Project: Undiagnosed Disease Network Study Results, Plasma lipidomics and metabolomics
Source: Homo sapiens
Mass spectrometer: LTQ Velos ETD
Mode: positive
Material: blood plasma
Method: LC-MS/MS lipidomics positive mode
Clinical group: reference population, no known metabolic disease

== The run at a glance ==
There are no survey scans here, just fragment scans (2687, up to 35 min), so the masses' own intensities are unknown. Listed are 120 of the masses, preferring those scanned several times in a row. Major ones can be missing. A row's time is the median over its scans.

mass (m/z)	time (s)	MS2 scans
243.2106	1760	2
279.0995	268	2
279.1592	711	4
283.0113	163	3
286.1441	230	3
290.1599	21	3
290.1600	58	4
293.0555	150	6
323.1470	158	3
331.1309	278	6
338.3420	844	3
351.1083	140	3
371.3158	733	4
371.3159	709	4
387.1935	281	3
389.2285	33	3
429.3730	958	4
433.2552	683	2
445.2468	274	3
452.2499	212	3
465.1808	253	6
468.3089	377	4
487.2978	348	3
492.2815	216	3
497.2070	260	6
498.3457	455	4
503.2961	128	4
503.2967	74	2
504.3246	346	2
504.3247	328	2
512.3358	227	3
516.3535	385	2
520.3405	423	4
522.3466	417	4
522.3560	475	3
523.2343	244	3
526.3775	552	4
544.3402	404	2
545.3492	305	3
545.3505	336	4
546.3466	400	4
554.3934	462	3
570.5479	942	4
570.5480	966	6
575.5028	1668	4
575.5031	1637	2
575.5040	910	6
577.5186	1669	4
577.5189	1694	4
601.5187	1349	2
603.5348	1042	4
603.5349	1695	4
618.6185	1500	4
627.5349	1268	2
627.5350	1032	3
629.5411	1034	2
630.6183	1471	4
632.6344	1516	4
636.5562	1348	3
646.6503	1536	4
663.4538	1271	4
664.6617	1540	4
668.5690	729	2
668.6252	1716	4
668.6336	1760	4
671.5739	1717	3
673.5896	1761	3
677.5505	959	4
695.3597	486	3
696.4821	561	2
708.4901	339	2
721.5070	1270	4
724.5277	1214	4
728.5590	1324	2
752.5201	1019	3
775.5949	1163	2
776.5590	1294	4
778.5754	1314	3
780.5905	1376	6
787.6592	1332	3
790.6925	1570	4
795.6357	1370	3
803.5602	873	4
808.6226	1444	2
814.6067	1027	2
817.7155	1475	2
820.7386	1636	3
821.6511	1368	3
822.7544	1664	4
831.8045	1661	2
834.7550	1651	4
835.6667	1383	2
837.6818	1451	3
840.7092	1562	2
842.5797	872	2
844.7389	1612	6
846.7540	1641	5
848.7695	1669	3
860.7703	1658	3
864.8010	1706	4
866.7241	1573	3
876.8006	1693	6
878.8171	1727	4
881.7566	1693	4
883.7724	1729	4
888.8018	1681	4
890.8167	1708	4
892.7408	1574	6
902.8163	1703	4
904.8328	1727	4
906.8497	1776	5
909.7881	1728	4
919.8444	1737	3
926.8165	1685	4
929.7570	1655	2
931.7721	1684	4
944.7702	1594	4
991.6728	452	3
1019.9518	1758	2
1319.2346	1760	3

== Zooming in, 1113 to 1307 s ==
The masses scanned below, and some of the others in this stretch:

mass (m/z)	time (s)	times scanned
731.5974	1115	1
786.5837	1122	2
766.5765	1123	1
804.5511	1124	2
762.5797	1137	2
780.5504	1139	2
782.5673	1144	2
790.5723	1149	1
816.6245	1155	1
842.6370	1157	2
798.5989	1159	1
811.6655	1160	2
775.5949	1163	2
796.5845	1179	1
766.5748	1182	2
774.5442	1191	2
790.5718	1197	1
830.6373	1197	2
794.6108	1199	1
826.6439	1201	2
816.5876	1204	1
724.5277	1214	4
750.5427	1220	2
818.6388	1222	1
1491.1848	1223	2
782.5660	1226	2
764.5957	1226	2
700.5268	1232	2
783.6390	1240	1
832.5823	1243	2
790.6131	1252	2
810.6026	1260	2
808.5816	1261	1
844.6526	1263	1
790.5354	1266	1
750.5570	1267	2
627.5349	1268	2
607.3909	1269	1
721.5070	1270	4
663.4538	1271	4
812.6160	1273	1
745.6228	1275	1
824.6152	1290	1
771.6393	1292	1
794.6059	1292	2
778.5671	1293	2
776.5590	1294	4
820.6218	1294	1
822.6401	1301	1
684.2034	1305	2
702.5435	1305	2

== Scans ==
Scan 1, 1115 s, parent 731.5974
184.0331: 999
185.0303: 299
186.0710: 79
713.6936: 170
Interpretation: Ion formula probably C41H82N2O6P+. What was isolated is the M+2 isotope of that ion.

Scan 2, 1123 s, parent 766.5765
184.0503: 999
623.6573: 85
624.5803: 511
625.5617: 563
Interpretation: Ion formula probably C44H81NO7P+.

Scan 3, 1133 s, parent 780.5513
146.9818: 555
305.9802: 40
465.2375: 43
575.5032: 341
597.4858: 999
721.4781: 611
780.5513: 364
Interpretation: Mass differences fit C3H9N to 721.4781. Assigned ions: 721.4781 C39H71NaO8P+, 465.2375 C23H39NaO6P+, 146.9818 C2H5NaO4P+. C42H80NNaO8P+; most likely C42H80NO8P as [M+Na]+. No structure assigned.

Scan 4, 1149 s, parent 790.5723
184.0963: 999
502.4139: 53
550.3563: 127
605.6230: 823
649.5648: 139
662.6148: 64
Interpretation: Ion formula probably C46H81NO7P+. A better scan would help confirm this.

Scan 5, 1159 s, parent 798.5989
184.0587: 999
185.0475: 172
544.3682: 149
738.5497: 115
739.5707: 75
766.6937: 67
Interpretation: Ion formula probably C45H85NO8P+. A better scan would help confirm this.

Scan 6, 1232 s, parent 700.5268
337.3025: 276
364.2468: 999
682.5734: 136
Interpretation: Ion formula probably C39H75NO7P+.

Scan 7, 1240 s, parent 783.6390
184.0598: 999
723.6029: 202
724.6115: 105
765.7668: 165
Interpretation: Ion formula probably C45H88N2O6P+. A better scan would help confirm this.

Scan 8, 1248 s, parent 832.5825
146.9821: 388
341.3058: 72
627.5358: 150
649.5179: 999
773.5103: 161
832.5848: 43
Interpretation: Mass differences fit C3H9N to 773.5103. Fragments: 773.5103 C43H75NaO8P+, 341.3058 C21H41O3+, 146.9821 C2H5NaO4P+. Tentatively the lipid PC 38:4 (C46H84NO8P, [M+Na]+).

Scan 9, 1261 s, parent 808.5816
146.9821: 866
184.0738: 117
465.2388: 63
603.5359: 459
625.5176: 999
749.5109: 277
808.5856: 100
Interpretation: Mass differences fit C3H9N to 749.5109. Assigned ions: 749.5109 C41H75NaO8P+, 465.2388 C23H39NaO6P+, 146.9821 C2H5NaO4P+. C44H84NNaO8P+; most likely C44H84NO8P as [M+Na]+. No structure assigned.

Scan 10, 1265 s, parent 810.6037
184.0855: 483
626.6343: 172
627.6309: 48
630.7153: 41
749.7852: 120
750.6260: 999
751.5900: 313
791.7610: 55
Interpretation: Ion formula probably C46H85NO8P+.

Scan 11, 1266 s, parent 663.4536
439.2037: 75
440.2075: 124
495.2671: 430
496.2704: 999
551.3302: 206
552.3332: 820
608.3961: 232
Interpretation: Fragment formulas: 551.3302 C34H48O4P+, 495.2671 C30H40O4P+, 439.2037 C26H32O4P+. [M+H]+ of C42H63O4P, probably Tris(2,4-di-tert-butylphenyl)phosphate, CC(C)(C)c1ccc(OP(=O)(Oc2ccc(C(C)(C)C)cc2C(C)(C)C)Oc2ccc(C(C)(C)C)cc2C(C)(C)C)c(C(C)(C)C)c1.

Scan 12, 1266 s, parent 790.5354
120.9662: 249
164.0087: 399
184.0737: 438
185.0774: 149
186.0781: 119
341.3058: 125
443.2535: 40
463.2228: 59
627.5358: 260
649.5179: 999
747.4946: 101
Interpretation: Mass differences fit C2H8NO4P to 649.5179. Ion formula probably C43H78NNaO8P+. Another ion of the same compound would help confirm this.

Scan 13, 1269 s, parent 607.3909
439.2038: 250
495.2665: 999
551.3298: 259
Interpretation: Mass differences fit C4H8 to 551.3298. Assigned product ions: 551.3298 C34H48O4P+, 495.2665 C30H40O4P+, 439.2038 C26H32O4P+. C38H56O4P+; most likely C38H55O4P as [M+H]+. No structure assigned.
Candidates for C38H55O4P [M+H]+, with the chance of each:
  CC(C)(C)c1ccc(OP(=O)(Oc2ccc(C(C)(C)C)cc2C(C)(C)C)Oc2ccc(C(C)(C)C)cc2C(C)(C)C)cc1 (in silico): 16%
  (2-tert-butylphenyl) bis(2,4-ditert-butylphenyl) phosphate, CC(C)(C)c1ccc(OP(=O)(Oc2ccccc2C(C)(C)C)Oc2ccc(C(C)(C)C)cc2C(C)(C)C)c(C(C)(C)C)c1: 4%
  none of these: 80%

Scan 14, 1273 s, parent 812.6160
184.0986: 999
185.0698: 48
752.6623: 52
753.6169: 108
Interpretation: The ion is C46H87NO8P+. A better scan would help confirm this.

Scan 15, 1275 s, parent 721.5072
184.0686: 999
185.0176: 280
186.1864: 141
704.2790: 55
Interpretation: Ion formula probably C38H73O12+. A better scan would help confirm this. Much of the strong signal is not assigned to this ion.

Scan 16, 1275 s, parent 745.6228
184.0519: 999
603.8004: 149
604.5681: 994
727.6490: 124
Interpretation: Tentatively the lipid PE-Cer 40:1;O2 (C42H85N2O6P, [M+H]+).

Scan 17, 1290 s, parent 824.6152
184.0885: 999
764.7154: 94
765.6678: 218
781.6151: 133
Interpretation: Ion formula probably C47H87NO8P+.

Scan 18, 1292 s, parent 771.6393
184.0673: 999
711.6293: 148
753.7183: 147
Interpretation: Ion formula probably C44H88N2O6P+. A better scan would help confirm this.

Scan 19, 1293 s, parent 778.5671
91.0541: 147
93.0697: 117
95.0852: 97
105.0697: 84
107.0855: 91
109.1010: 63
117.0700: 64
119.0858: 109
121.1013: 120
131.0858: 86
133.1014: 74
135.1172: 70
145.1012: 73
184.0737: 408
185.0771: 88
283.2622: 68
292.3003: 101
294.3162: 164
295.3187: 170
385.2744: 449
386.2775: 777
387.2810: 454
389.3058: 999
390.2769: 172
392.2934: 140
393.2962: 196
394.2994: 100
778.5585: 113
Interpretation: Ion formula probably C45H79NO7P+. What was isolated is the M+2 isotope of that ion.

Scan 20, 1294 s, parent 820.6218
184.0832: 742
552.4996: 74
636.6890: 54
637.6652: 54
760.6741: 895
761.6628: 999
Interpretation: Ion formula probably C48H87NO7P+. A better scan would help confirm this. Much of the strong signal is not assigned to this ion.

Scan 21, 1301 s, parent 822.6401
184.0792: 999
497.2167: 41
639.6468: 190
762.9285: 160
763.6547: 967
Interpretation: Ion formula probably C48H89NO7P+. A better scan would help confirm this. Much of the strong signal is not assigned to this ion.

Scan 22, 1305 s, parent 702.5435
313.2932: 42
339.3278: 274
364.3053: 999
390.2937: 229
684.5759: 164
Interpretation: The ion is C39H77NO7P+. A better scan would help confirm this.

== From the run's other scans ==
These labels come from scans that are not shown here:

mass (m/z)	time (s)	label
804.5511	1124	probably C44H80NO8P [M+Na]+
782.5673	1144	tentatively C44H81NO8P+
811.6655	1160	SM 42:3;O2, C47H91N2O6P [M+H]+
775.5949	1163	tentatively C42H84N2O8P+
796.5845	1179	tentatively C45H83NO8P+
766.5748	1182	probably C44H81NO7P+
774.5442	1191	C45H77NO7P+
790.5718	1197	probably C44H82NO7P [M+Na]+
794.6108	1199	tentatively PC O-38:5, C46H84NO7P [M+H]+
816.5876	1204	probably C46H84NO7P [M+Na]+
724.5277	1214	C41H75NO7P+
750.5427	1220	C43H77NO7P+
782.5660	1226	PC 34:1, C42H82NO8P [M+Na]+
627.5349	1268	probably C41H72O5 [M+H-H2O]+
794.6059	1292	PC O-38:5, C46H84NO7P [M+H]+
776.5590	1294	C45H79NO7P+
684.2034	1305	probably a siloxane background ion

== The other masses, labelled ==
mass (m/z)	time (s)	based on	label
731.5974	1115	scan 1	perhaps an isotope peak of C41H82N2O6P+
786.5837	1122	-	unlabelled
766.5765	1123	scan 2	tentatively C44H81NO7P+
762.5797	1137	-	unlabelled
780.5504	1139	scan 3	probably C42H80NO8P [M+Na]+
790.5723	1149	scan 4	tentatively C46H81NO7P+
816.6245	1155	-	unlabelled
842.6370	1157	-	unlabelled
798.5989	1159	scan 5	tentatively C45H85NO8P+
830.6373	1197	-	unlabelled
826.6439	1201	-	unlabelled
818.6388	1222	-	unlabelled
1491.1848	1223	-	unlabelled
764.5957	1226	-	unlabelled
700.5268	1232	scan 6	tentatively C39H75NO7P+
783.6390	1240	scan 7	tentatively C45H88N2O6P+
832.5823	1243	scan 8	tentatively PC 38:4, C46H84NO8P [M+Na]+
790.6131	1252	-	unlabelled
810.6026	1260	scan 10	tentatively C46H85NO8P+
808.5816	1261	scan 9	probably C44H84NO8P [M+Na]+
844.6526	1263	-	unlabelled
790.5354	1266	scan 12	tentatively C43H78NNaO8P+
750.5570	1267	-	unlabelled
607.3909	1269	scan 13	probably C38H55O4P [M+H]+
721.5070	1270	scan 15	tentatively C38H73O12+ (the spectrum may be mixed)
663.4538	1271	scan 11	likely Tris(2,4-di-tert-butylphenyl)phosphate, C42H63O4P [M+H]+, usually a lab contaminant
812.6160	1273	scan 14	probably C46H87NO8P+
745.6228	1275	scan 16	tentatively PE-Cer 40:1;O2, C42H85N2O6P [M+H]+
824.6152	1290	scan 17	tentatively C47H87NO8P+
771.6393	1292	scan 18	tentatively C44H88N2O6P+
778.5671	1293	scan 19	perhaps an isotope peak of C45H79NO7P+
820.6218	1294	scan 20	tentatively C48H87NO7P+ (the spectrum may be mixed)
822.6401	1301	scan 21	tentatively C48H89NO7P+ (the spectrum may be mixed)
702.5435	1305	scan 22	probably C39H77NO7P+